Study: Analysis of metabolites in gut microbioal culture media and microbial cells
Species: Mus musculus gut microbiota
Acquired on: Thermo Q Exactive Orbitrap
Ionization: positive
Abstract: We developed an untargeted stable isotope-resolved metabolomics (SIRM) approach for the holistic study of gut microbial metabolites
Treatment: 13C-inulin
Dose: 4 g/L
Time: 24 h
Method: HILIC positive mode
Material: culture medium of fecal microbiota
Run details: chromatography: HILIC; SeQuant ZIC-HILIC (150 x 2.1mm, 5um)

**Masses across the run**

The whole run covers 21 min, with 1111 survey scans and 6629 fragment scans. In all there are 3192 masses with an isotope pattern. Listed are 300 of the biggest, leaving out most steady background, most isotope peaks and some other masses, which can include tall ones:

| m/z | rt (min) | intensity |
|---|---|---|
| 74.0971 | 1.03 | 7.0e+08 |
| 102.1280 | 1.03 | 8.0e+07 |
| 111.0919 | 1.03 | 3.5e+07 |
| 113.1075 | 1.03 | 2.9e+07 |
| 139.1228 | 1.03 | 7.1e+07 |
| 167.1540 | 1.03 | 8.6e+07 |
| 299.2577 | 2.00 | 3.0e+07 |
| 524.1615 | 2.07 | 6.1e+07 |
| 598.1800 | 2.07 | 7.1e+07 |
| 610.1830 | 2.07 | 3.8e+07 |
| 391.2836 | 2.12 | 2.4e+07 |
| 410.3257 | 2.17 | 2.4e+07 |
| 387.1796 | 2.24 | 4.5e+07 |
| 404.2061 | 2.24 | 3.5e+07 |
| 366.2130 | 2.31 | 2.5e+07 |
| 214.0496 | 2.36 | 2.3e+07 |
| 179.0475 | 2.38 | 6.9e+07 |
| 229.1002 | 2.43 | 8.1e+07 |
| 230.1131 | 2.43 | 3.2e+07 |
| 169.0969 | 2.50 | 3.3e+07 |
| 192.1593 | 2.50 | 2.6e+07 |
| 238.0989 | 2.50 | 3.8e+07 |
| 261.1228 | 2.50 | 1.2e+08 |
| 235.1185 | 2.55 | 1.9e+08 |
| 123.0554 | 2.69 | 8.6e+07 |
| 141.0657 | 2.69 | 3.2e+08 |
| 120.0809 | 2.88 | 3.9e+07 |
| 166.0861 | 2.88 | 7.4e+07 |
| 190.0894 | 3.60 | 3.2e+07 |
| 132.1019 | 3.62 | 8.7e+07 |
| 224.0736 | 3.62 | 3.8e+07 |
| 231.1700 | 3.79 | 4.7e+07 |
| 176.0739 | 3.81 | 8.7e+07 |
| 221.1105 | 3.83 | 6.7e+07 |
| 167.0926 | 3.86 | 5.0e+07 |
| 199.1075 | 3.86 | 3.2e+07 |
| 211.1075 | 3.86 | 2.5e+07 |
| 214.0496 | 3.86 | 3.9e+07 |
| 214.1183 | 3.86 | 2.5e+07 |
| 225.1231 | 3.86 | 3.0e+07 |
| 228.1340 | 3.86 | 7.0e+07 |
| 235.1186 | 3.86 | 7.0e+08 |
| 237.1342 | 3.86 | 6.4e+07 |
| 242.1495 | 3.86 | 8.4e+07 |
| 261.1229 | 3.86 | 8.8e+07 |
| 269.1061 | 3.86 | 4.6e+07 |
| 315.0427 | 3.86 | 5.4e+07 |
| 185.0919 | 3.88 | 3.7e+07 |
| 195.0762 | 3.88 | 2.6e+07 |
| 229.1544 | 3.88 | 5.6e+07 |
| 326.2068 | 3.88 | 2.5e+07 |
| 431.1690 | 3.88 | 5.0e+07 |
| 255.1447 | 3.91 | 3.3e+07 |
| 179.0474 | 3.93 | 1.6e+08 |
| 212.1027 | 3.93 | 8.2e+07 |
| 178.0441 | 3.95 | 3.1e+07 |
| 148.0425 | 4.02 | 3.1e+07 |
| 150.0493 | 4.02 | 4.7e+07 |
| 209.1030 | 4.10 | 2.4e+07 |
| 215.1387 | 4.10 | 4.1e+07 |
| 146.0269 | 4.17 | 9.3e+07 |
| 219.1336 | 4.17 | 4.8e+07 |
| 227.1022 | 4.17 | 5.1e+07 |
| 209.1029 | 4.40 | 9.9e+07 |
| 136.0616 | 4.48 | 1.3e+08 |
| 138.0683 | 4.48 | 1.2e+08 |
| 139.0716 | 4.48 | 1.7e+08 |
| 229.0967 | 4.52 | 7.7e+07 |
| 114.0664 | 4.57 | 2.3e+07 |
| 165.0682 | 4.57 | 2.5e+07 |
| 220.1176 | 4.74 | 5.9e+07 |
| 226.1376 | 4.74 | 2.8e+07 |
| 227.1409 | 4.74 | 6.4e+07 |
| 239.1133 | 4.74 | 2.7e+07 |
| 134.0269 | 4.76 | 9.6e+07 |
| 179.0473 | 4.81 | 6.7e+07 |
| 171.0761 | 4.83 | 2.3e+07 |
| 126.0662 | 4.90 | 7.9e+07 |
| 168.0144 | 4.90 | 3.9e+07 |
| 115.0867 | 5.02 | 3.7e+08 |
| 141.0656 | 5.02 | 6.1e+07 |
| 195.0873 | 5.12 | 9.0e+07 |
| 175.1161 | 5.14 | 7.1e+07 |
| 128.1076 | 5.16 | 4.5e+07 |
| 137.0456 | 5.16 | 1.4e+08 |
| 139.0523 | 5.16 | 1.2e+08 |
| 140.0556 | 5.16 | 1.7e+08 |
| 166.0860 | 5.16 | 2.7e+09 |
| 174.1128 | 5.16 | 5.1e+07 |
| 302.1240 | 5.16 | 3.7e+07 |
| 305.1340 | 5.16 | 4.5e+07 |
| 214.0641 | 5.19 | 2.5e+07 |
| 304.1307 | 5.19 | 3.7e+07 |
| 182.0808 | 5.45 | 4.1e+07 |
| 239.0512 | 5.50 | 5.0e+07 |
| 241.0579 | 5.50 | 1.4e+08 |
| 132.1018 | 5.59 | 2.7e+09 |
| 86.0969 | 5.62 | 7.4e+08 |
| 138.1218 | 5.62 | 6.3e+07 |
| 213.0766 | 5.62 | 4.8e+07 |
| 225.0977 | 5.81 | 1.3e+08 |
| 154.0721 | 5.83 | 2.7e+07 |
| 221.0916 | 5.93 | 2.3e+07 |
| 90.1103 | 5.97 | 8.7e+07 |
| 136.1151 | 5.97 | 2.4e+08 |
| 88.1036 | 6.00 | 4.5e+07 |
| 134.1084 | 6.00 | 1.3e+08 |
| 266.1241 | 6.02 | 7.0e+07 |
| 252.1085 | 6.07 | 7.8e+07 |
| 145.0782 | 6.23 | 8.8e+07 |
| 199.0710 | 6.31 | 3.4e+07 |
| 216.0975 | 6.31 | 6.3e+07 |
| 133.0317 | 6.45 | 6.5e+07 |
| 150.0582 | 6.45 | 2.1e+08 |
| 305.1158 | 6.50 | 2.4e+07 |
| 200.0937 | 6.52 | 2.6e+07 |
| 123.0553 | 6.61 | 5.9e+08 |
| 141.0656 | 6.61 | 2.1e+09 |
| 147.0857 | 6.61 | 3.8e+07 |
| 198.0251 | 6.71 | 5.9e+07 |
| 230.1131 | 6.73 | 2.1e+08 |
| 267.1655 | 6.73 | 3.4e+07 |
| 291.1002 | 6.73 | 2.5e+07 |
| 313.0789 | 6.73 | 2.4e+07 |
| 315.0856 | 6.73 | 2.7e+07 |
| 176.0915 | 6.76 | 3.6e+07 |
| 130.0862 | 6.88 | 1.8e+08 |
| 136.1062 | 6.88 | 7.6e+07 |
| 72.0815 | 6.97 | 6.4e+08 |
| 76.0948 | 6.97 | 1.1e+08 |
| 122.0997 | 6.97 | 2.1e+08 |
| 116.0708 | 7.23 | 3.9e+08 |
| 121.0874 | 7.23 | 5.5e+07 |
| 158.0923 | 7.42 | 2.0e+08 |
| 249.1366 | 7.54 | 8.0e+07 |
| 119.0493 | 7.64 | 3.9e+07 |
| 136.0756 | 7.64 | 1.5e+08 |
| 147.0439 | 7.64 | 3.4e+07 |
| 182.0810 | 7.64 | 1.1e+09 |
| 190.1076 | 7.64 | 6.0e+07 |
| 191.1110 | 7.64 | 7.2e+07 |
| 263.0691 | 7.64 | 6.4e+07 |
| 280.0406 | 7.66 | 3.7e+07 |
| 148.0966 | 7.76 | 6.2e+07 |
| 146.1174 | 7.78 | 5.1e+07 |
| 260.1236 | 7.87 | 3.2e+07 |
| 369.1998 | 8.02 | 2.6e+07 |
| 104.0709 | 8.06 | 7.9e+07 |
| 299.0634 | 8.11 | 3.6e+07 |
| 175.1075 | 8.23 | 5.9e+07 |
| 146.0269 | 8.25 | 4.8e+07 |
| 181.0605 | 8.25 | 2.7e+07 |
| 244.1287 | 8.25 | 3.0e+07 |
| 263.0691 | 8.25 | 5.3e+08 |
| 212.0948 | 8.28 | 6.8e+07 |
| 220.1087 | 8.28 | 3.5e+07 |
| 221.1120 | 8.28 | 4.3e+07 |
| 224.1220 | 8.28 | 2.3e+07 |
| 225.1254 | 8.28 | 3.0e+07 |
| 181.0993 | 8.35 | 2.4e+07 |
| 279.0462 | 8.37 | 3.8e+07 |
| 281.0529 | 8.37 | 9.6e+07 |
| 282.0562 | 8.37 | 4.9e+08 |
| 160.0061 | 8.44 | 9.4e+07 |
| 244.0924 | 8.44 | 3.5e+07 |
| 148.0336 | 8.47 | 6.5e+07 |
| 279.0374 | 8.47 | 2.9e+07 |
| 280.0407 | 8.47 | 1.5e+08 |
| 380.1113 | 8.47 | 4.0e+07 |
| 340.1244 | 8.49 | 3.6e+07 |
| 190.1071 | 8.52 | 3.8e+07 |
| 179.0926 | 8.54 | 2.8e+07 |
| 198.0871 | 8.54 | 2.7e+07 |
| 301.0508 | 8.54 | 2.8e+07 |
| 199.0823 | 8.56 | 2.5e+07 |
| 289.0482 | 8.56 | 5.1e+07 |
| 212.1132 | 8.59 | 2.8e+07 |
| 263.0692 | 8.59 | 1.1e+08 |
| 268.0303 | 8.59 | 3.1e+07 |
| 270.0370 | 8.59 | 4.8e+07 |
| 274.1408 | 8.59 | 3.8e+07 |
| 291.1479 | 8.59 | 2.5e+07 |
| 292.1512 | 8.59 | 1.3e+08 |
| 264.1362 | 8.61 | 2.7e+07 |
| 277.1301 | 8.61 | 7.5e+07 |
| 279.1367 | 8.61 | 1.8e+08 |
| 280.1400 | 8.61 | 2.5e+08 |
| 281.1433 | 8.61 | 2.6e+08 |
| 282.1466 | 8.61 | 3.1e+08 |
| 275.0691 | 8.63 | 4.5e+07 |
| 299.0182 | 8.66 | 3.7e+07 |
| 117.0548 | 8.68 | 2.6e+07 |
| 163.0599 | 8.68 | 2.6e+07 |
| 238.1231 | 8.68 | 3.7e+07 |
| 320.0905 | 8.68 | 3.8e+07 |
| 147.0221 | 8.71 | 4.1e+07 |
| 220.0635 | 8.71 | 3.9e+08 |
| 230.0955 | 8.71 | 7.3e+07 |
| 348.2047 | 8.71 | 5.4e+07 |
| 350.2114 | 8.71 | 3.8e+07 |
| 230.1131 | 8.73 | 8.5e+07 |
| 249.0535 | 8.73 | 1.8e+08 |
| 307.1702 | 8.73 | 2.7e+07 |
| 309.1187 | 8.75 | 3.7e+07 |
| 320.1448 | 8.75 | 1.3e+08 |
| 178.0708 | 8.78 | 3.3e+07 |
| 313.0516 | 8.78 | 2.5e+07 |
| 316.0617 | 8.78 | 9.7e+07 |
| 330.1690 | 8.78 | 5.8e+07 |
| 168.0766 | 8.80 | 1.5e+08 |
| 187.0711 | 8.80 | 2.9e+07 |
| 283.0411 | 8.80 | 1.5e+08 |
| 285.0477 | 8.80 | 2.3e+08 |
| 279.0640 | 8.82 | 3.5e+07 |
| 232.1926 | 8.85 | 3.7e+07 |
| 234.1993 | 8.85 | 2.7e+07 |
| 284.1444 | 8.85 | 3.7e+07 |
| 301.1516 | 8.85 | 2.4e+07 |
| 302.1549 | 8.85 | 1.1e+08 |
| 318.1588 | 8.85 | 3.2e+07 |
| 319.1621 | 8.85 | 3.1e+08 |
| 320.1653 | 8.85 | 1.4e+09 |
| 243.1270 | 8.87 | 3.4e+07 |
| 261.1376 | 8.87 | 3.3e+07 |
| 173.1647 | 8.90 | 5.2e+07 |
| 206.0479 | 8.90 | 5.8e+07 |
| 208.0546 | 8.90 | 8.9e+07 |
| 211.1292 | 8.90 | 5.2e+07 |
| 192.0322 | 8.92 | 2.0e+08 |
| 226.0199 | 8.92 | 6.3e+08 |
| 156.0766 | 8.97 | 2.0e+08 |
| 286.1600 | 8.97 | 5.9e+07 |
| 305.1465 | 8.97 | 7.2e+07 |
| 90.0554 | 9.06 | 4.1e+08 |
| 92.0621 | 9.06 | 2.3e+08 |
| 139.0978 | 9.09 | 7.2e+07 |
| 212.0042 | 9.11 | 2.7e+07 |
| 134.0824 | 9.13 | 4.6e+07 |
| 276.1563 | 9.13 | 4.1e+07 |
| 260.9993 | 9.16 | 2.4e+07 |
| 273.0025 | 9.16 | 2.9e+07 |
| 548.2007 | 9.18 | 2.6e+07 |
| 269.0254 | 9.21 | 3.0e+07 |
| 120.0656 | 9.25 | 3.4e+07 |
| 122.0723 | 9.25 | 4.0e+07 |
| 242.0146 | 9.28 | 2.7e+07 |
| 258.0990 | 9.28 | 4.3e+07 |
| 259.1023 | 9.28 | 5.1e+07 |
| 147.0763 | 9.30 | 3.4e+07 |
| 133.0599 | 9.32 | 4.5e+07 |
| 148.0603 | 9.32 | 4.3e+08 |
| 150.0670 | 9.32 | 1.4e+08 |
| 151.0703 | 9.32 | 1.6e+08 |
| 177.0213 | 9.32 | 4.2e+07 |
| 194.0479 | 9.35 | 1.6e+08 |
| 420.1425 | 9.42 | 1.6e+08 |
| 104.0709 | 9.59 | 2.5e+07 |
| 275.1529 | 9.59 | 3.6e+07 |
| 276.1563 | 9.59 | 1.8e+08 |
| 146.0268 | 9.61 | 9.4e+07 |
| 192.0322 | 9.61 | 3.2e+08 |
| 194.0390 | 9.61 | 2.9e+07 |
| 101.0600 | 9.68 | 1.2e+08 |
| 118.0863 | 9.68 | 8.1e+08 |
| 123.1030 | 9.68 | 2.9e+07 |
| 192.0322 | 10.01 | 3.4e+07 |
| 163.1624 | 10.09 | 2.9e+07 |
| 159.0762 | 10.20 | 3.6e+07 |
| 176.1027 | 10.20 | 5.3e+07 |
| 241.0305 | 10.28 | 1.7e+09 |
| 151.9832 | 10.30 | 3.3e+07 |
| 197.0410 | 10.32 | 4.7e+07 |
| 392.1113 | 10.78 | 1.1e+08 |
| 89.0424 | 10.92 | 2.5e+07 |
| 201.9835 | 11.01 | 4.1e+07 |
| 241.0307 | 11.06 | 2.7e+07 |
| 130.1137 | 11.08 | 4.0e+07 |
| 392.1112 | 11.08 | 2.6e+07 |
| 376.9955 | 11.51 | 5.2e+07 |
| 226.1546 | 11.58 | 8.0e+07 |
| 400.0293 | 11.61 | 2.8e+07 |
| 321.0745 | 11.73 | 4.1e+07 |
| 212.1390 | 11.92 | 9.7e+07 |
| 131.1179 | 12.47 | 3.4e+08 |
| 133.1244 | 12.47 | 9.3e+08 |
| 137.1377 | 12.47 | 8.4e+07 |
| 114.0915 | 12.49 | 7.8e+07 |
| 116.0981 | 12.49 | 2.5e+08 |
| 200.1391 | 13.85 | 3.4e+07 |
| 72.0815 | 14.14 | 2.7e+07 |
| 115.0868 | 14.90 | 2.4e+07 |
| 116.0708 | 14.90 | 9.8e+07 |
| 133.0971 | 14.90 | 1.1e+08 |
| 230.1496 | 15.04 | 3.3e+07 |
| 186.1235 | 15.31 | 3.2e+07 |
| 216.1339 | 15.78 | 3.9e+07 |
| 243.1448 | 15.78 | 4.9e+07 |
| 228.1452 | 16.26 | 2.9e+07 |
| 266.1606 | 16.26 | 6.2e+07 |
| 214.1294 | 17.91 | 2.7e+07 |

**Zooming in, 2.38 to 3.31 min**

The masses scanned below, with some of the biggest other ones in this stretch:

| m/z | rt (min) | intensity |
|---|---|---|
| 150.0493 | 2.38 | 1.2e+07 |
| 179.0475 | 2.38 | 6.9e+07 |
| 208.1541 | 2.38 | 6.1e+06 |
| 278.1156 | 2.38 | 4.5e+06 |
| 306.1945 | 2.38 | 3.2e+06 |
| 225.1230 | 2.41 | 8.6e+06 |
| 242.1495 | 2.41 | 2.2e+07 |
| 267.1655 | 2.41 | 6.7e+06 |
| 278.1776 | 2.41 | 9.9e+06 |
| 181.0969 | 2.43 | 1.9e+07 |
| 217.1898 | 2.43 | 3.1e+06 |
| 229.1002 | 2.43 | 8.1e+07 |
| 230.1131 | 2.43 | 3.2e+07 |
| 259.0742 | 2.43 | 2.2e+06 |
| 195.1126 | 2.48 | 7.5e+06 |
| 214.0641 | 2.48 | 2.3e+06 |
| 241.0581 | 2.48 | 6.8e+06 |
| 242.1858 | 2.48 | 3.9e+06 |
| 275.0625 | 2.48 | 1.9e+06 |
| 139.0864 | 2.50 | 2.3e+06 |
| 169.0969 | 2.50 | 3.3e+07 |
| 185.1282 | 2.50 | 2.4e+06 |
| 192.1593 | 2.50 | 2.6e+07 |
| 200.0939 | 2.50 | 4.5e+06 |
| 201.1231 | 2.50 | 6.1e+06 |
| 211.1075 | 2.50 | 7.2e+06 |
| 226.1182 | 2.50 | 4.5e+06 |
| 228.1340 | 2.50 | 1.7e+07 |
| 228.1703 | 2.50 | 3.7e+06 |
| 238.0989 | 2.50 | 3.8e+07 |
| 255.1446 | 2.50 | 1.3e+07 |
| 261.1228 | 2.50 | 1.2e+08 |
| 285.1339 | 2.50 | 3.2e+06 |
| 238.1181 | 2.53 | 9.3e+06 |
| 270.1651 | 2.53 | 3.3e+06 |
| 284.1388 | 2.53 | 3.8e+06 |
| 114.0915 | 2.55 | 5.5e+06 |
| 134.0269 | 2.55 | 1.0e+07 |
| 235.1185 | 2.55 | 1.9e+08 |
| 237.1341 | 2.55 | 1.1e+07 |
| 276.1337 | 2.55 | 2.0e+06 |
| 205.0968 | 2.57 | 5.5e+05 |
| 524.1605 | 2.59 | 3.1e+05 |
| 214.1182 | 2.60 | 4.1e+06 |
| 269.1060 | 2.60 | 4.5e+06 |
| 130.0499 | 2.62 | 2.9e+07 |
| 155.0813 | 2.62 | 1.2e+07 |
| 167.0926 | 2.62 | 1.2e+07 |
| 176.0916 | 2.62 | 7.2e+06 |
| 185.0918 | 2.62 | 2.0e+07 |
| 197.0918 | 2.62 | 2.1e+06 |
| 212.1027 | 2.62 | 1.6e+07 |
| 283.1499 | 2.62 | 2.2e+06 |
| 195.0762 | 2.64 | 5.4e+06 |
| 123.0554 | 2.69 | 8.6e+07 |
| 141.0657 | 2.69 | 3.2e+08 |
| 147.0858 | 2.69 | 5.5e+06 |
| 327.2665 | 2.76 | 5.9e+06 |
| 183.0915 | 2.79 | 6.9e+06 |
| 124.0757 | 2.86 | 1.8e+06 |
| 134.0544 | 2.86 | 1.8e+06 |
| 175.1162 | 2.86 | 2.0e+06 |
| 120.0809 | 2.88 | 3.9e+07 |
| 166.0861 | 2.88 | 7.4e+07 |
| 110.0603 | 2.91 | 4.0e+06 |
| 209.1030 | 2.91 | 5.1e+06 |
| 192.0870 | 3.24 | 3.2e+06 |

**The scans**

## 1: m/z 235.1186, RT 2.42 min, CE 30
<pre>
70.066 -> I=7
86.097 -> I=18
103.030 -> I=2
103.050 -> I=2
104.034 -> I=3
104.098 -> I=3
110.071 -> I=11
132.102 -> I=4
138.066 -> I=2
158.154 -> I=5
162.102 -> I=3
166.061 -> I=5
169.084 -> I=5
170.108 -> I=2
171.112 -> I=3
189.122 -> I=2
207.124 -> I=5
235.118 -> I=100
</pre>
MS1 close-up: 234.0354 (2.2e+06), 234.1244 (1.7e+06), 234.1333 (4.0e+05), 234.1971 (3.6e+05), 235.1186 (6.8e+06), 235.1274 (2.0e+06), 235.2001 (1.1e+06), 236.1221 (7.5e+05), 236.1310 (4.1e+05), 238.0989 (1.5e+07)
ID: Ion formula C11H15N4O2+; adduct and structure open. Class: Carboxylic acids and derivatives.
Assigned peaks: 70.066 C4H8N+; 86.097 C5H12N+; 103.050 C3H7N2O2+; 110.071 C5H8N3+; 138.066 C6H8N3O+; 162.102 C9H12N3+; 166.061 C7H8N3O2+; 207.124 C10H15N4O+; 235.118 C11H15N4O2+ (precursor)

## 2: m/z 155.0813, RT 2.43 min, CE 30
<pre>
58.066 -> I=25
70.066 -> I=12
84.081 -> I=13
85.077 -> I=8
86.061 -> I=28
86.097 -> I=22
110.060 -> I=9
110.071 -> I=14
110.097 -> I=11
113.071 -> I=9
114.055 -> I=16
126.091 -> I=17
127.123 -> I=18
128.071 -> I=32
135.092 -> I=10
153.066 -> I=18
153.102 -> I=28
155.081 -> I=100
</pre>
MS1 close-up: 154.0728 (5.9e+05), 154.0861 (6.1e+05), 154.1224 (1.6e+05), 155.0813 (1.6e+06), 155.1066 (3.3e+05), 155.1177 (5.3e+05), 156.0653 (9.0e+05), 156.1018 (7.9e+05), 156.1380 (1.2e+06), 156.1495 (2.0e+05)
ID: Ion formula C7H11N2O2+; adduct and structure open.
Assigned peaks: 58.066 C3H8N+; 70.066 C4H8N+; 84.081 C5H10N+; 85.077 C4H9N2+; 86.061 C4H8NO+; 110.060 C6H8NO+; 113.071 C5H9N2O+; 114.055 C5H8NO2+; 128.071 C6H10NO2+; 155.081 C7H11N2O2+ (precursor)

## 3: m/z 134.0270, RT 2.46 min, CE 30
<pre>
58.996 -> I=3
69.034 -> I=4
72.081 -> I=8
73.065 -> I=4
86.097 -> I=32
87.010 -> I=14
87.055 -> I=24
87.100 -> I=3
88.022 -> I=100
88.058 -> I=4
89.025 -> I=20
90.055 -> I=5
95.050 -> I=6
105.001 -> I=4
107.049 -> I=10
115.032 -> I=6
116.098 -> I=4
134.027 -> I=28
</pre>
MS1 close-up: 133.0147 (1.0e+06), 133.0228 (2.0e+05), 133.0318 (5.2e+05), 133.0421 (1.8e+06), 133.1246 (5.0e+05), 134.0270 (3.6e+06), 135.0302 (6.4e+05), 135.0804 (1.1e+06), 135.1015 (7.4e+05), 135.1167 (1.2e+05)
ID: Mass differences fit CH2O2 to 88.022.

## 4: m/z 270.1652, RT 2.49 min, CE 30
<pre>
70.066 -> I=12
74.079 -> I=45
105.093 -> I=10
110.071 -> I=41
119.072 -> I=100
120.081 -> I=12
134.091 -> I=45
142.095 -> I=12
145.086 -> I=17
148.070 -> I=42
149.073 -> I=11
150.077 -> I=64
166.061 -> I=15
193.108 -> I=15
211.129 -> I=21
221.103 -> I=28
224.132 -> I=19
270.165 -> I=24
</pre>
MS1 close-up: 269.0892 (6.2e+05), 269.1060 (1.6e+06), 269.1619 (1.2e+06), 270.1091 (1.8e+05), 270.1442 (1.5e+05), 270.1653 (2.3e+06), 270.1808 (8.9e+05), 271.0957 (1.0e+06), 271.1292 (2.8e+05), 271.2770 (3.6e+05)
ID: Low-mass fragments fit 120.081 C8H10N+, 110.071 C5H8N3+, 70.066 C4H8N+. Often a marker: 110.071 (histidine immonium); isomers are possible.

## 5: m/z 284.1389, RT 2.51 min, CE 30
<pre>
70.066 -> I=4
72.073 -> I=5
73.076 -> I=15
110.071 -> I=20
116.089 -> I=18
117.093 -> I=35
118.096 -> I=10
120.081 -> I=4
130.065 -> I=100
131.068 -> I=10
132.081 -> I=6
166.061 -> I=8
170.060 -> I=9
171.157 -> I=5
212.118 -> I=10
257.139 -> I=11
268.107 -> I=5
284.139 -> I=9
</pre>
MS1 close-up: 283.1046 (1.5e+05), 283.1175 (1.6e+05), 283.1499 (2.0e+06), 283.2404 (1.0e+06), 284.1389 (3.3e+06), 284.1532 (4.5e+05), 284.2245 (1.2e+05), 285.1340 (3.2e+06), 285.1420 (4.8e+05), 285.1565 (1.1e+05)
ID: cyclo(L-Trp-L-Pro), O=C1NC(Cc2c[nH]c3ccccc23)C(=O)N2CCCC12 or a close isomer (C16H17N3O2, [M+H]+). Class: Carboxylic acids and derivatives.
Assigned peaks: 70.066 C4H8N+; 73.076 C3H9N2+; 110.071 C5H8N3+; 130.065 C9H8N+; 132.081 C9H10N+; 166.061 C7H8N3O2+; 170.060 C11H8NO+; 212.118 C13H14N3+; 268.107 C15H14N3O2+; 284.139 C16H18N3O2+ (precursor)

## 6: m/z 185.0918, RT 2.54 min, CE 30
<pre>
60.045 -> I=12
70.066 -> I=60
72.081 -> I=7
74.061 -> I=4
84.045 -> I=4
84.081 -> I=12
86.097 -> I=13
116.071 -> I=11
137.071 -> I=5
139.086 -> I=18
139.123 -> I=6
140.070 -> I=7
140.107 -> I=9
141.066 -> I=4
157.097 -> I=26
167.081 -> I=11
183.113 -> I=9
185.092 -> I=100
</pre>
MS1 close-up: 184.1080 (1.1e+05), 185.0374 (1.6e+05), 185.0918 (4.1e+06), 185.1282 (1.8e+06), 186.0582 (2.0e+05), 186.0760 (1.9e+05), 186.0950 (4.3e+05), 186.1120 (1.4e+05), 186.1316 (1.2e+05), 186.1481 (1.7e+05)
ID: Ion formula C8H13N2O3+; adduct and structure open.
Chance of each structure for C8H12N2O3 [M+H]+: O=C1NC(CO)C(=O)N2CCCC12, p=0.33; none of these, p=0.67
Assigned peaks: 60.045 C2H6NO+; 70.066 C4H8N+; 72.081 C4H10N+; 74.061 C3H8NO+; 84.045 C4H6NO+; 84.081 C5H10N+; 86.097 C5H12N+; 116.071 C5H10NO2+; 137.071 C7H9N2O+; 139.086 C7H11N2O+; 140.070 C7H10NO2+; 141.066 C6H9N2O2+; 157.097 C7H13N2O2+; 167.081 C8H11N2O2+; 185.092 C8H13N2O3+ (precursor)

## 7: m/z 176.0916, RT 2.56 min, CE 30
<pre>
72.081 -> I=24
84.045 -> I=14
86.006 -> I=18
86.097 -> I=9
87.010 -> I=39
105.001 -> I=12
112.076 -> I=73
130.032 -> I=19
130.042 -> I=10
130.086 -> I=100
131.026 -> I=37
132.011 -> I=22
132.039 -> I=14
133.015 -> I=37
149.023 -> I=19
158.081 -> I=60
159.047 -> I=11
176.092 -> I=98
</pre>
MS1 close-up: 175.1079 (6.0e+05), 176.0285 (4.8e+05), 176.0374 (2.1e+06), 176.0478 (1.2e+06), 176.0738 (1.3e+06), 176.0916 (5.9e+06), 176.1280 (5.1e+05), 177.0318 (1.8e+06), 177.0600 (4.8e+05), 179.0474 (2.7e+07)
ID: Likely formula C7H13NO4 ([M+H]+, ion C7H14NO4+). Class: Carboxylic acids and derivatives.
Assigned peaks: 72.081 C4H10N+; 84.045 C4H6NO+; 86.097 C5H12N+; 112.076 C6H10NO+; 130.086 C6H12NO2+; 158.081 C7H12NO3+; 176.092 C7H14NO4+ (precursor)

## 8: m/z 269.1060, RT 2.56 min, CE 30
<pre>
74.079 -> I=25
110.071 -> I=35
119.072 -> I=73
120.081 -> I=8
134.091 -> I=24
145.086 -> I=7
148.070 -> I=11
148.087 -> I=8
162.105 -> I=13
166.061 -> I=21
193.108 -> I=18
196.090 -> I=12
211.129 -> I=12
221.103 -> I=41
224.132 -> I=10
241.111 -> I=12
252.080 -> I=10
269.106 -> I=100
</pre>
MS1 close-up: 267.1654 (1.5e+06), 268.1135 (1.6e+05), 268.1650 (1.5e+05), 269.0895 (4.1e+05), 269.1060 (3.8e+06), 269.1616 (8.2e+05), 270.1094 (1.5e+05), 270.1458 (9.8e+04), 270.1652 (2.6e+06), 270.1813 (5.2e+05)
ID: Mass differences fit NH3 to 252.080, CO to 241.111, CH4S to 221.103. Low-mass fragments fit 148.087 C8H10N3+, 145.086 C7H13O3+, 120.081 C8H10N+, 110.071 C5H8N3+. Often a marker: 110.071 (histidine immonium); isomers are possible.

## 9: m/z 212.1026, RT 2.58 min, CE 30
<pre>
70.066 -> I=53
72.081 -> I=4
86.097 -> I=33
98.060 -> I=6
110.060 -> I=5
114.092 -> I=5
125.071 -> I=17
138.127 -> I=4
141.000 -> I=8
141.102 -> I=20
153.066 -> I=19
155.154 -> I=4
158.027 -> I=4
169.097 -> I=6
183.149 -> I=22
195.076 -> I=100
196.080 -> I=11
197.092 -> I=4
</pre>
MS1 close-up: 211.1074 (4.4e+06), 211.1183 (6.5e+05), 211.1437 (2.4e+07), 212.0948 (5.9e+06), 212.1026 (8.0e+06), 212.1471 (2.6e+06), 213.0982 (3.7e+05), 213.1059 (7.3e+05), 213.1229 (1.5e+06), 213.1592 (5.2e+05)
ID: Likely formula C9H13N3O3 ([M+H]+, ion C9H14N3O3+). The spectrum may be mixed.
Chance of each structure for C9H13N3O3 [M+H]+: NC(=O)CC1NC(=O)C2CCCN2C1=O (in silico), p=0.15; none of these, p=0.85
Assigned peaks: 70.066 C4H8N+; 86.097 C5H12N+; 98.060 C5H8NO+; 110.060 C6H8NO+; 114.092 C6H12NO+; 125.071 C6H9N2O+; 141.102 C7H13N2O+; 153.066 C7H9N2O2+; 169.097 C8H13N2O2+; 195.076 C9H11N2O3+

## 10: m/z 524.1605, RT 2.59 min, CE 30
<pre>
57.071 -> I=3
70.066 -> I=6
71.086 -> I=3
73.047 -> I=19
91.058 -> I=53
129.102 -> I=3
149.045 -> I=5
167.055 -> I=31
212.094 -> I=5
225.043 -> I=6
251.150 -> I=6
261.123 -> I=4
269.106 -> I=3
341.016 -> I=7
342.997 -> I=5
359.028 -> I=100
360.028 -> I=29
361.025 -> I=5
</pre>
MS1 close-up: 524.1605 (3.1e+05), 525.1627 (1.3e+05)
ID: Likely siloxane background ion.

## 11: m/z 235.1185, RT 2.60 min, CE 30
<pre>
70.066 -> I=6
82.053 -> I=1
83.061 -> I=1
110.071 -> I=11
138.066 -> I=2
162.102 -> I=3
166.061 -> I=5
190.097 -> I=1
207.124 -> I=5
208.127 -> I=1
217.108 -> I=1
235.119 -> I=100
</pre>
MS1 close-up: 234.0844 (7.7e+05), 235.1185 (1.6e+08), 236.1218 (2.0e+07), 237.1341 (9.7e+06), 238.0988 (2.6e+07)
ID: [M+H]+, C11H14N4O2, C1CCN2C(=O)C(Cc3cnc[nH]3)NC(=O)C12, Cyclo(his-pro) [level 2]. Compound class: Organic acids and derivatives / Carboxylic acids and derivatives.
Assigned peaks: 70.066 C4H8N+; 110.071 C5H8N3+; 138.066 C6H8N3O+; 162.102 C9H12N3+; 166.061 C7H8N3O2+; 190.097 C10H12N3O+; 207.124 C10H15N4O+; 217.108 C11H13N4O+; 235.119 C11H15N4O2+ (precursor)

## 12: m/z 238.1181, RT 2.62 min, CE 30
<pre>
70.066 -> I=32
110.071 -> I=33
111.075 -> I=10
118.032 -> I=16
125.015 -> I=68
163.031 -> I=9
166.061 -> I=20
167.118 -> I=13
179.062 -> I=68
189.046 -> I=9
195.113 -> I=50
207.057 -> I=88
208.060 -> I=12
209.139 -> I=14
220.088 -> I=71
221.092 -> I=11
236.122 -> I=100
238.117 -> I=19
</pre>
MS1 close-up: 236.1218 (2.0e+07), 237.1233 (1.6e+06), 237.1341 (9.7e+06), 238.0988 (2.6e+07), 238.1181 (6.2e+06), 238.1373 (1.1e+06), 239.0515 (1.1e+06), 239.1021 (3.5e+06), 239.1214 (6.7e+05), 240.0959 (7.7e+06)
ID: Ion formula C11H16N3O3+; adduct and structure open. Another ion of the same compound would help confirm this. Some main peaks are unassigned, so the spectrum may be mixed. The spectrum may be mixed.

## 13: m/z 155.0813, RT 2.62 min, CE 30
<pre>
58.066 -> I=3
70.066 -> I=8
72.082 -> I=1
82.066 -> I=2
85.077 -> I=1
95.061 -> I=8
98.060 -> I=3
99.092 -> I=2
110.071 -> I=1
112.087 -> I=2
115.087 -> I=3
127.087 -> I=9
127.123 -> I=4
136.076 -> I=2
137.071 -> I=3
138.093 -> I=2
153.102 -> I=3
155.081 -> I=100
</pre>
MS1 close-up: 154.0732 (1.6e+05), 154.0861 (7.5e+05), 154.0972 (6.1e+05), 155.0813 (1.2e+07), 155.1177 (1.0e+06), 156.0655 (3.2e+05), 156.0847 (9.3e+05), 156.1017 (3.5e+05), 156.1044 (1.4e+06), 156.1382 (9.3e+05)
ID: Likely formula C7H10N2O2 ([M+H]+, ion C7H11N2O2+).
Chance of each structure for C7H10N2O2 [M+H]+: Cyclo-prolylglycine, O=C1NCC(=O)N2CCCC12, p=0.16; none of these, p=0.84
Assigned peaks: 58.066 C3H8N+; 70.066 C4H8N+; 72.082 C4H10N+; 82.066 C5H8N+; 85.077 C4H9N2+; 95.061 C5H7N2+; 98.060 C5H8NO+; 99.092 C5H11N2+; 127.087 C6H11N2O+; 137.071 C7H9N2O+; 155.081 C7H11N2O2+ (precursor)

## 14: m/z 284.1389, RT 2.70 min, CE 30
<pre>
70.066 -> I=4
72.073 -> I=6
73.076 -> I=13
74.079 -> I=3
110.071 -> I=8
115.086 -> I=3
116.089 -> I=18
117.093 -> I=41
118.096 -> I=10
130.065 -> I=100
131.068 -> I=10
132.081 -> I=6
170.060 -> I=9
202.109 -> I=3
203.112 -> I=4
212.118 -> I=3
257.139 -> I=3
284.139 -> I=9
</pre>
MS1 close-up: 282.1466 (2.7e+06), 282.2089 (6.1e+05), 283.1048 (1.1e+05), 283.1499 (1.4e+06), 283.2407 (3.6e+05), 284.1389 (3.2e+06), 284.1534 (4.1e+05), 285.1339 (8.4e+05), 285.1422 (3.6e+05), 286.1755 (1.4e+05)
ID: cyclo(L-Trp-L-Pro), O=C1NC(Cc2c[nH]c3ccccc23)C(=O)N2CCCC12 or a close isomer (C16H17N3O2, [M+H]+). Class: Carboxylic acids and derivatives.
Assigned peaks: 73.076 C3H9N2+; 110.071 C5H8N3+; 130.065 C9H8N+; 132.081 C9H10N+; 170.060 C11H8NO+; 284.139 C16H18N3O2+ (precursor)

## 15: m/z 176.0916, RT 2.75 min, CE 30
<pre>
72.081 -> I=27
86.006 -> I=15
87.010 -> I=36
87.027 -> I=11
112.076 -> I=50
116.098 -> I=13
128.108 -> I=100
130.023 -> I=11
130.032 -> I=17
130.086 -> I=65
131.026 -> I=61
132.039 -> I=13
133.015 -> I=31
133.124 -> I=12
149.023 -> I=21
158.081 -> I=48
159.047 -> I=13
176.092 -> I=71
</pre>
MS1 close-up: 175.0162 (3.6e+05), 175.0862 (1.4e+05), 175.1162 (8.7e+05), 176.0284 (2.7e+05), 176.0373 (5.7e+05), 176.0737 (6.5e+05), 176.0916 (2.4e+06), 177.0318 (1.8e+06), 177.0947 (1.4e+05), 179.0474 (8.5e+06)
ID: Likely formula C7H13NO4 ([M+H]+, ion C7H14NO4+).

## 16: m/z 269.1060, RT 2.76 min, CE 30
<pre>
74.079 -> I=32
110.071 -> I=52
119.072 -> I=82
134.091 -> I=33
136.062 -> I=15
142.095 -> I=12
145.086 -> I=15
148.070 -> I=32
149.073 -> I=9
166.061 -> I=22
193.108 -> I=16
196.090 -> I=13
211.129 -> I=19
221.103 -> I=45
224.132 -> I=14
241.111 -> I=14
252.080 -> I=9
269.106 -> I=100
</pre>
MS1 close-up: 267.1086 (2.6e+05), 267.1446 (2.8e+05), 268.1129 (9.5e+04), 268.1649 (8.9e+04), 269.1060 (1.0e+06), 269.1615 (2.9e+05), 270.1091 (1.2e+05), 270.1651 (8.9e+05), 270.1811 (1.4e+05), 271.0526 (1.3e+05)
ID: Mass differences fit NH3 to 252.080, CO to 241.111, CH4S to 221.103. Low-mass fragments fit 145.086 C7H13O3+, 110.071 C5H8N3+. Often a marker: 110.071 (histidine immonium); isomers are possible.

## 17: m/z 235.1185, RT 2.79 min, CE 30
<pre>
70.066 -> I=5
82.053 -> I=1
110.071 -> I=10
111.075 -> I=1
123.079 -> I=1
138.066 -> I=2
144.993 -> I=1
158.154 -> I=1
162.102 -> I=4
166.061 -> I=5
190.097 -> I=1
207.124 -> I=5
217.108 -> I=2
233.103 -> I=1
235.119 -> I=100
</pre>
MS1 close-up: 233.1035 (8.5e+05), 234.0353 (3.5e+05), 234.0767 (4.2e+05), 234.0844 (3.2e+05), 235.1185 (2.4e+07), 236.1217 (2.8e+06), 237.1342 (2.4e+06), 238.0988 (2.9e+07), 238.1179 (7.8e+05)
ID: [M+H]+ of Cyclo(his-pro) (C11H14N4O2); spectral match. O=C1NC(Cc2cnc[nH]2)C(=O)N2CCCC12 Stereochemistry is not determined. (Carboxylic acids and derivatives).
Assigned peaks: 70.066 C4H8N+ pyrrolinium (proline/pyrrolidine immonium); 110.071 C5H8N3+ histidine immonium; 138.066 C6H8N3O+; 162.102 C9H12N3+; 166.061 C7H8N3O2+; 190.097 C10H12N3O+; 207.124 C10H15N4O+; 217.108 C11H13N4O+; 235.119 C11H15N4O2+ (precursor)

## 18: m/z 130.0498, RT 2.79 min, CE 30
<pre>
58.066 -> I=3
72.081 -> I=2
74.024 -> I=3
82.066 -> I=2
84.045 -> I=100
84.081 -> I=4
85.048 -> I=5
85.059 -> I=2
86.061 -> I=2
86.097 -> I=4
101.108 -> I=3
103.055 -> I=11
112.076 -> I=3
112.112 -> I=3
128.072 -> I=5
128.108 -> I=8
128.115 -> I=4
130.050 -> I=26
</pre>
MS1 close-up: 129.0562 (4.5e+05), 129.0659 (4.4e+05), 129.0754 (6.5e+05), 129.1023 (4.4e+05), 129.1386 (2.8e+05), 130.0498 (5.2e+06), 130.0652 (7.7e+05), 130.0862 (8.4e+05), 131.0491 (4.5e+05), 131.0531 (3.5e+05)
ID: Likely formula C5H7NO3 ([M+H]+, ion C5H8NO3+).
Chance of each structure for C5H7NO3 [M+H]+: Pyroglutamic acid, O=C1CCC(C(=O)O)N1, p=0.12; 2-amino-3-(oxiren-2-yl)propanoic acid, NC(CC1=CO1)C(=O)O, p=0.08; 4-Oxoproline, O=C1CNC(C(=O)O)C1, p=0.05; none of these, p=0.75
Assigned peaks: 84.045 C4H6NO+; 130.050 C5H8NO3+ (precursor)

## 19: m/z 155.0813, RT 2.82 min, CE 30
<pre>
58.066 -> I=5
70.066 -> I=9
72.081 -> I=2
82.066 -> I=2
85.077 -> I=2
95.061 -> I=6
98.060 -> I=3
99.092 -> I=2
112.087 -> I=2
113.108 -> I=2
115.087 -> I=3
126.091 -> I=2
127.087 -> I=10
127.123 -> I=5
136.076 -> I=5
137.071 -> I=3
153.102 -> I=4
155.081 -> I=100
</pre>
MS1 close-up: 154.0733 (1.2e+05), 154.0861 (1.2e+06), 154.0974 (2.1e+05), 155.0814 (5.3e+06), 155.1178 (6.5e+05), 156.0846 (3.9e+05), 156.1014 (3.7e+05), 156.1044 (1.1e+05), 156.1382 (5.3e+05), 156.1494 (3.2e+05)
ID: Likely formula C7H10N2O2 ([M+H]+, ion C7H11N2O2+).
Chance of each structure for C7H10N2O2 [M+H]+: Cyclo-prolylglycine, O=C1NCC(=O)N2CCCC12, p=0.10; none of these, p=0.90
Assigned peaks: 58.066 C3H8N+; 70.066 C4H8N+; 72.081 C4H10N+; 82.066 C5H8N+; 85.077 C4H9N2+; 95.061 C5H7N2+; 98.060 C5H8NO+; 99.092 C5H11N2+; 127.087 C6H11N2O+; 137.071 C7H9N2O+; 155.081 C7H11N2O2+ (precursor)

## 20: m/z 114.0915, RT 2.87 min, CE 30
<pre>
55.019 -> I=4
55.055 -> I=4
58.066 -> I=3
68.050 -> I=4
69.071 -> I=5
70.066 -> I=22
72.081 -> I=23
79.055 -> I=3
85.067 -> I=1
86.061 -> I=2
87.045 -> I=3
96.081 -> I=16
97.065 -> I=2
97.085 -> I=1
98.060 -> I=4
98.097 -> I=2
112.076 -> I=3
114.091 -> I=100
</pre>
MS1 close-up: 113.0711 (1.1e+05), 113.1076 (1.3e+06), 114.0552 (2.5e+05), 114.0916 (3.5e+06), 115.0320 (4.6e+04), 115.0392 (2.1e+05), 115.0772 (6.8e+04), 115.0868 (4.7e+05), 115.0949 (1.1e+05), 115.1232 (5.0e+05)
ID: Likely formula C6H11NO ([M+H]+, ion C6H12NO+).
Assigned peaks: 55.019 C3H3O+; 55.055 C4H7+; 58.066 C3H8N+; 68.050 C4H6N+; 69.071 C5H9+; 70.066 C4H8N+; 72.081 C4H10N+; 79.055 C6H7+; 86.061 C4H8NO+; 96.081 C6H10N+; 97.065 C6H9O+; 98.060 C5H8NO+; 114.091 C6H12NO+ (precursor)

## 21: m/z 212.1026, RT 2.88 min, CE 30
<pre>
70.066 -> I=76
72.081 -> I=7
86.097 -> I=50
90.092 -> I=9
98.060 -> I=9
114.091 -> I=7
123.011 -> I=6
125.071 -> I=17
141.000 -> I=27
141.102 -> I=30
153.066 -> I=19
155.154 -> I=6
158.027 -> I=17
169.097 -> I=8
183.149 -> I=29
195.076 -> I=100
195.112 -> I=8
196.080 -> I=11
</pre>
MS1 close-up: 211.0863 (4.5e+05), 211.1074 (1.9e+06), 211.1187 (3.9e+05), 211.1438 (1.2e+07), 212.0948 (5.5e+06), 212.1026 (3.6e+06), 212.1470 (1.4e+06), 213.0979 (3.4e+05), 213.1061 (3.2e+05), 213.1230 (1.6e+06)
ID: Mass differences fit NH3 to 195.076. Low-mass fragments fit 153.066 C7H9N2O2+, 141.102 C7H13N2O+, 125.071 C6H9N2O+, 114.091 C6H12NO+, 98.060 C5H8NO+, 90.092 C4H12NO+, 86.097 C5H12N+, 72.081 C4H10N+, 70.066 C4H8N+. Often a marker: 86.097 (leucine or isoleucine immonium), 70.066 (proline immonium); isomers are possible. The spectrum may be mixed.

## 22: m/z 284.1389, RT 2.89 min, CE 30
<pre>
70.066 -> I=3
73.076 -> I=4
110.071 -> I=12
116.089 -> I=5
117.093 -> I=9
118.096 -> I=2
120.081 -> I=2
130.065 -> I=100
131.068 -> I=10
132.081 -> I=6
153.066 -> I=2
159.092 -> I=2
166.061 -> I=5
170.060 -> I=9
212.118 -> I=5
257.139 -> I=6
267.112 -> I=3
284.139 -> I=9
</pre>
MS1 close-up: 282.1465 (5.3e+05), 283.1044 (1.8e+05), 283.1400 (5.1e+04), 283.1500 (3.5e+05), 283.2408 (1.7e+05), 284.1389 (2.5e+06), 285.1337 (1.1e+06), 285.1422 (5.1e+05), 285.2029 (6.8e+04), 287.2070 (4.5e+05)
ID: Formula C16H17N3O2, ion [M+H]+. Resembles cyclo(L-Trp-L-Pro) (O=C1NC(Cc2c[nH]c3ccccc23)C(=O)N2CCCC12) but not peak for peak; possibly an isomer. Belongs to Organic acids and derivatives / Carboxylic acids and derivatives.
Assigned peaks: 130.065 C9H8N+; 132.081 C9H10N+; 153.066 C7H9N2O2+; 159.092 C10H11N2+; 170.060 C11H8NO+; 284.139 C16H18N3O2+ (precursor)

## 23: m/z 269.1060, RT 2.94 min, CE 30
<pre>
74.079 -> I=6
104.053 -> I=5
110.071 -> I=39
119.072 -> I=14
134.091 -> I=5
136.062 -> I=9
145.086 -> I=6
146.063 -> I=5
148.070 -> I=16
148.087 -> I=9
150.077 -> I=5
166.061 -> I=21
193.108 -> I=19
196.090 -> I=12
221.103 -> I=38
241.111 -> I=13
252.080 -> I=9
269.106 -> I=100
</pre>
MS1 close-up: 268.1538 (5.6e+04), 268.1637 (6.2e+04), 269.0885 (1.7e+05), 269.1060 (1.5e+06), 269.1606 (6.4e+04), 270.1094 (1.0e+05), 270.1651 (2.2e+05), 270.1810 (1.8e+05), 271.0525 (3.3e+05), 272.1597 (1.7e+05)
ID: Ion formula probably C11H17N4O2S+.
Chance of each structure: methionylhistidine, CSCCC(N)C(=O)NC(Cc1cnc[nH]1)C(=O)O as [M+H-H2O]+, p=0.11; CSCCC1NC(=O)C(Cc2cnc[nH]2)NC1=O as [M+H]+ (in silico), p=0.06; Histidylmethionine, CSCCC(NC(=O)C(N)Cc1c[nH]cn1)C(=O)O as [M+H-H2O]+, p=0.03; none of these, p=0.80
Assigned peaks: 104.053 C4H10NS+; 110.071 C5H8N3+; 146.063 C6H12NOS+; 148.087 C8H10N3+; 166.061 C7H8N3O2+; 193.108 C9H13N4O+; 196.090 C9H14N3S+; 221.103 C10H13N4O2+; 241.111 C10H17N4OS+; 252.080 C11H14N3O2S+; 269.106 C11H17N4O2S+ (precursor)

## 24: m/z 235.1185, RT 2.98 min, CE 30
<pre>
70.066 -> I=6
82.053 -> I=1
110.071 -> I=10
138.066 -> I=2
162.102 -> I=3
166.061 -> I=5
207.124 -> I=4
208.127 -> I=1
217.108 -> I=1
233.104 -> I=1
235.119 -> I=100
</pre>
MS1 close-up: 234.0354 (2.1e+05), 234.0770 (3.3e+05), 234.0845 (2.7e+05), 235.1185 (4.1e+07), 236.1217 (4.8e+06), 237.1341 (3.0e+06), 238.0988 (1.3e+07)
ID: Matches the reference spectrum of Cyclo(his-pro). Formula C11H14N4O2, ion [M+H]+, structure C12CCCN1C(=O)C(Cc1cnc[nH]1)NC2=O. Isomers are not excluded. Belongs to Organic acids and derivatives > Carboxylic acids and derivatives.
Assigned peaks: 70.066 C4H8N+ pyrrolinium (proline/pyrrolidine immonium); 110.071 C5H8N3+ histidine immonium; 138.066 C6H8N3O+; 162.102 C9H12N3+; 166.061 C7H8N3O2+; 207.124 C10H15N4O+; 217.108 C11H13N4O+; 235.119 C11H15N4O2+ (precursor)

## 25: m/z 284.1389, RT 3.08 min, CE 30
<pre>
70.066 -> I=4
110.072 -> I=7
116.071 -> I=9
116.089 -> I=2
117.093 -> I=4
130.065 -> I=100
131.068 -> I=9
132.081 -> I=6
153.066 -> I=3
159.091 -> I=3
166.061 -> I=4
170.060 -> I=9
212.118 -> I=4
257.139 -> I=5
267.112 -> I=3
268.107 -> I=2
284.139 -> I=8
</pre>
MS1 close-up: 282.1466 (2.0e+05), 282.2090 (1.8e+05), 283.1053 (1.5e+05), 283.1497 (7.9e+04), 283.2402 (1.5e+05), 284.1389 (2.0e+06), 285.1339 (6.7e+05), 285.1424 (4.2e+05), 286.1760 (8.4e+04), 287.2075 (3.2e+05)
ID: Formula C16H17N3O2, ion [M+H]+. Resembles cyclo(L-Trp-L-Pro) (O=C1NC(Cc2c[nH]c3ccccc23)C(=O)N2CCCC12) but not peak for peak; possibly an isomer. Class: Organic acids and derivatives / Carboxylic acids and derivatives.
Assigned peaks: 130.065 C9H8N+; 132.081 C9H10N+; 153.066 C7H9N2O2+; 159.091 C10H11N2+; 170.060 C11H8NO+; 284.139 C16H18N3O2+ (precursor)

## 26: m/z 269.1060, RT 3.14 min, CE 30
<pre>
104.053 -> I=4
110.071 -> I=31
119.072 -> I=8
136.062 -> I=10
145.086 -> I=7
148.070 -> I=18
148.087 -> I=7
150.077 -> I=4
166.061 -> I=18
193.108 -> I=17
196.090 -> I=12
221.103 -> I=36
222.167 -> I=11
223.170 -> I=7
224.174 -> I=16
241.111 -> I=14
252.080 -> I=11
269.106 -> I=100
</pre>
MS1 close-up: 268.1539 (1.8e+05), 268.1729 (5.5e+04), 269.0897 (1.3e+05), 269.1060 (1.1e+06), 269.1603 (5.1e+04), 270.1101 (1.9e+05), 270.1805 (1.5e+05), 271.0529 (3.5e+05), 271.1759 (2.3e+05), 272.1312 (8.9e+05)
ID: Ion formula probably C11H17N4O2S+.
Chance of each structure: methionylhistidine, CSCCC(N)C(=O)NC(Cc1cnc[nH]1)C(=O)O as [M+H-H2O]+, p=0.11; CSCCC1NC(=O)C(Cc2cnc[nH]2)NC1=O as [M+H]+ (in silico), p=0.06; Histidylmethionine, CSCCC(NC(=O)C(N)Cc1c[nH]cn1)C(=O)O as [M+H-H2O]+, p=0.03; none of these, p=0.80
Assigned peaks: 104.053 C4H10NS+; 110.071 C5H8N3+; 148.087 C8H10N3+; 166.061 C7H8N3O2+; 193.108 C9H13N4O+; 196.090 C9H14N3S+; 221.103 C10H13N4O2+; 241.111 C10H17N4OS+; 252.080 C11H14N3O2S+; 269.106 C11H17N4O2S+ (precursor)

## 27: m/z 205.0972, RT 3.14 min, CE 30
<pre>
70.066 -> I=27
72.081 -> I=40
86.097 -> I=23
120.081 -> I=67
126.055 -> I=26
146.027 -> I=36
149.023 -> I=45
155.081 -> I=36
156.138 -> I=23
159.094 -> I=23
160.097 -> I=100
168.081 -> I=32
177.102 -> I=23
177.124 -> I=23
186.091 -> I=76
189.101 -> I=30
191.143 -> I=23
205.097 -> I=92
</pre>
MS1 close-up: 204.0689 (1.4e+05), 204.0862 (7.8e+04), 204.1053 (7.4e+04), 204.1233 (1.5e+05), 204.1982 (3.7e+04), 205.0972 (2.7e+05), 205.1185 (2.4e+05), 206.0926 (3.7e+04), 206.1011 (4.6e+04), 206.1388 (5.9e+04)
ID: Ion formula probably C11H13N2O2+. The spectrum may be mixed.

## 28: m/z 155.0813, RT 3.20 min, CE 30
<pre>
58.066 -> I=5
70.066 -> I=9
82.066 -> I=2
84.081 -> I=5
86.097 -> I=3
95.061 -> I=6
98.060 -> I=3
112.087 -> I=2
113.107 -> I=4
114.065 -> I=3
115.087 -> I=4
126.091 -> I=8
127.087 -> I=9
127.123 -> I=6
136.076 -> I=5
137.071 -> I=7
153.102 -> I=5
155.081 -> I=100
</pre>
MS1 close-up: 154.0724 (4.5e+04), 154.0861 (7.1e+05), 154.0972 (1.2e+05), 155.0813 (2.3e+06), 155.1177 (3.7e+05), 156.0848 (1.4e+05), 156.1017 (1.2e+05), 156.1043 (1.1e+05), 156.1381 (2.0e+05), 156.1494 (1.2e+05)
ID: Ion formula probably C7H11N2O2+.
Chance of each structure for C7H10N2O2 [M+H]+: Cyclo-prolylglycine, O=C1NCC(=O)N2CCCC12, p=0.25; none of these, p=0.75
Assigned peaks: 58.066 C3H8N+; 70.066 C4H8N+; 82.066 C5H8N+; 84.081 C5H10N+; 95.061 C5H7N2+; 98.060 C5H8NO+; 127.087 C6H11N2O+; 137.071 C7H9N2O+; 155.081 C7H11N2O2+ (precursor)

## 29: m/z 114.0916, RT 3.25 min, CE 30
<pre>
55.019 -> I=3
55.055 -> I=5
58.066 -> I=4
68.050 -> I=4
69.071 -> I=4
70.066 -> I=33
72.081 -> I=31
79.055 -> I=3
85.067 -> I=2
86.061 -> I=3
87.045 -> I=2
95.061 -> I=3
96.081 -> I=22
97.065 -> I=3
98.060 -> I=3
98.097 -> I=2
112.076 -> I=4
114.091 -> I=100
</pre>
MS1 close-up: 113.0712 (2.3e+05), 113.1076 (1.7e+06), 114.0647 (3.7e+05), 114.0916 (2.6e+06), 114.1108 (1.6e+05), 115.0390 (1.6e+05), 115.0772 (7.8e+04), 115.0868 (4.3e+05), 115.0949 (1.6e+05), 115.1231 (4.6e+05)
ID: Likely formula C6H11NO ([M+H]+, ion C6H12NO+).
Assigned peaks: 55.019 C3H3O+; 55.055 C4H7+; 58.066 C3H8N+; 68.050 C4H6N+; 69.071 C5H9+; 70.066 C4H8N+; 72.081 C4H10N+; 79.055 C6H7+; 86.061 C4H8NO+; 96.081 C6H10N+; 97.065 C6H9O+; 98.060 C5H8NO+; 114.091 C6H12NO+ (precursor)

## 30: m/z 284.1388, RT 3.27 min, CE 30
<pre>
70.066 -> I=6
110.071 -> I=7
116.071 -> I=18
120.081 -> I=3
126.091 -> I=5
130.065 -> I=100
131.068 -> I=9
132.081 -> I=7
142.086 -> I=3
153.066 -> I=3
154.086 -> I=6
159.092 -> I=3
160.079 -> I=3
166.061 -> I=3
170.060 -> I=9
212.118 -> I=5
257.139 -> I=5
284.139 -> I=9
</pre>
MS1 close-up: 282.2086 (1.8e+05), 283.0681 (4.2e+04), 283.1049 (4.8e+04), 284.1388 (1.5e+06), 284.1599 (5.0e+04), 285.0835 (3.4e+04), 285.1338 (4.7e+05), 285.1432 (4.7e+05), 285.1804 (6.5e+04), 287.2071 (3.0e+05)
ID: C16H17N3O2, [M+H]+: cyclo(L-Trp-L-Pro) or an isomer (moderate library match). O=C1NC(Cc2c[nH]c3ccccc23)C(=O)N2CCCC12. Class: Organic acids and derivatives / Carboxylic acids and derivatives.
Assigned peaks: 130.065 C9H8N+; 132.081 C9H10N+; 153.066 C7H9N2O2+; 159.092 C10H11N2+; 170.060 C11H8NO+; 284.139 C16H18N3O2+ (precursor)

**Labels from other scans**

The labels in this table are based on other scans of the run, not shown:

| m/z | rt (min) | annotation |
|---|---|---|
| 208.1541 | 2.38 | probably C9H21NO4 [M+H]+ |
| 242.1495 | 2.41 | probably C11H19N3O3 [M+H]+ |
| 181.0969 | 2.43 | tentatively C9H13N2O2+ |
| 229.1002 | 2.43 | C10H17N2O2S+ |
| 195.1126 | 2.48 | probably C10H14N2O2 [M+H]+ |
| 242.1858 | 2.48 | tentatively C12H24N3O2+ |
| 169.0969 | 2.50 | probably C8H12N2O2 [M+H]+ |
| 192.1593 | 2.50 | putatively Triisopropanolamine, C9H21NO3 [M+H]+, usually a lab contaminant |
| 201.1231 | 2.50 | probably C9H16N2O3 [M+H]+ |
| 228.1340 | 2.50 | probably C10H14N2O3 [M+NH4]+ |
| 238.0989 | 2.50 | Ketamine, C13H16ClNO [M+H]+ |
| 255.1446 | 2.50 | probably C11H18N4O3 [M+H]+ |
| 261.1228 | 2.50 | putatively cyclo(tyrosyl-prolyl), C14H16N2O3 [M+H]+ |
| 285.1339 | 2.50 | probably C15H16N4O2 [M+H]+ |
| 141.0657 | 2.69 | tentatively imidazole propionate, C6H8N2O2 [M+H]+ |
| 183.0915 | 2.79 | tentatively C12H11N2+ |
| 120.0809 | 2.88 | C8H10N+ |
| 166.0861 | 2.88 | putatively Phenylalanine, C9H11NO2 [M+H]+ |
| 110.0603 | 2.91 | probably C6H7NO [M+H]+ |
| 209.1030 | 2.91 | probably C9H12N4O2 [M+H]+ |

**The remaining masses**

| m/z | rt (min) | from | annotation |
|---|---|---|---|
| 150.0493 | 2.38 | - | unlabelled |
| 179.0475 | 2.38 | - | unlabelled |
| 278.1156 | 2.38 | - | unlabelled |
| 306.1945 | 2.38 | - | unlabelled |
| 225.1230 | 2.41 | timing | probably [M+H-NH3]+ of the molecule that gives 242.1495 (C11H19N3O3) |
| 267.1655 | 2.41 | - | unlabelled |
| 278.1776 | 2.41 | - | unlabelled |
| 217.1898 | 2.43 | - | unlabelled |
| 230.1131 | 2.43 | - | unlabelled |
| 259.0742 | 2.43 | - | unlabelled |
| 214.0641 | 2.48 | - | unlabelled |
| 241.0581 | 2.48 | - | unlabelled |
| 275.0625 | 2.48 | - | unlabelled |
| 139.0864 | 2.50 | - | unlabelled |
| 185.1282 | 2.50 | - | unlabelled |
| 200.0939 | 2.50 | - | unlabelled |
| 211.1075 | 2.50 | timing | probably [M+H]+ of the molecule that gives 228.1340 (C10H14N2O3) |
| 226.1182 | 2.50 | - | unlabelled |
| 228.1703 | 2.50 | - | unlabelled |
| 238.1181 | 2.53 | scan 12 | probably C11H16N3O3+ (the spectrum may be mixed) |
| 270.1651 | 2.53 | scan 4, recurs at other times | unlabelled (perhaps background, or a peak's tail) |
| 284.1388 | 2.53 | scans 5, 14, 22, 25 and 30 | cyclo(L-Trp-L-Pro) or an isomer, C16H17N3O2 [M+H]+ |
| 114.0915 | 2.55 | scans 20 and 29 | probably C6H11NO [M+H]+ |
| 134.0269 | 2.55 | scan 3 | unlabelled |
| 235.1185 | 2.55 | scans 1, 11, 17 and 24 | putatively Cyclo(his-pro), C11H14N4O2 [M+H]+ |
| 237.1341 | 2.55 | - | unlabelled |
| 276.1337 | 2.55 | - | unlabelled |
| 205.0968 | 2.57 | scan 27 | tentatively C11H13N2O2+ (the spectrum may be mixed) |
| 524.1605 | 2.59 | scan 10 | probably a siloxane background ion |
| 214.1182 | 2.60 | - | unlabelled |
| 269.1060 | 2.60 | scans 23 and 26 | tentatively C11H17N4O2S+ |
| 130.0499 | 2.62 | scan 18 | probably C5H7NO3 [M+H]+ |
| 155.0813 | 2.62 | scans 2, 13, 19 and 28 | probably C7H10N2O2 [M+H]+ |
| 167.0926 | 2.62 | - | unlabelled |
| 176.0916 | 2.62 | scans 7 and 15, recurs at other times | probably C7H13NO4 [M+H]+ (perhaps background, or a peak's tail) |
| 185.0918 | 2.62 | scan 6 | C8H13N2O3+ |
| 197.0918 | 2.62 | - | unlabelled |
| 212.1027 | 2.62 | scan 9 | probably C9H13N3O3 [M+H]+ (the spectrum may be mixed) |
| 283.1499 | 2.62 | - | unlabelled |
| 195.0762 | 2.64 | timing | probably [M+H-NH3]+ of the molecule that gives 212.1027 (C9H13N3O3) |
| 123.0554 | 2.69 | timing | probably [M+H-H2O]+ of the molecule that gives 141.0657 (tentatively imidazole propionate) |
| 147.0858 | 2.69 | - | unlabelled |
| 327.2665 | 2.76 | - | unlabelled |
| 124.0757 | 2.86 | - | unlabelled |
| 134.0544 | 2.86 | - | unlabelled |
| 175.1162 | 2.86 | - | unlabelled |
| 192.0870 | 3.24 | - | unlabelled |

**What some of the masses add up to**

- At 2.41 min, 2 masses probably come from one molecule, C11H19N3O3: 242.1495 [M+H]+ and 225.1230 [M+H-NH3]+.
- At 2.50 min, 2 masses probably come from one molecule, C10H14N2O3: 228.1340 [M+NH4]+ and 211.1075 [M+H]+.
- At 2.62 min, 2 masses probably come from one molecule, C9H13N3O3: 212.1027 [M+H]+ and 195.0762 [M+H-NH3]+.
- At 2.69 min, 2 masses probably come from one molecule, tentatively imidazole propionate (C6H8N2O2): 141.0657 [M+H]+ and 123.0554 [M+H-H2O]+.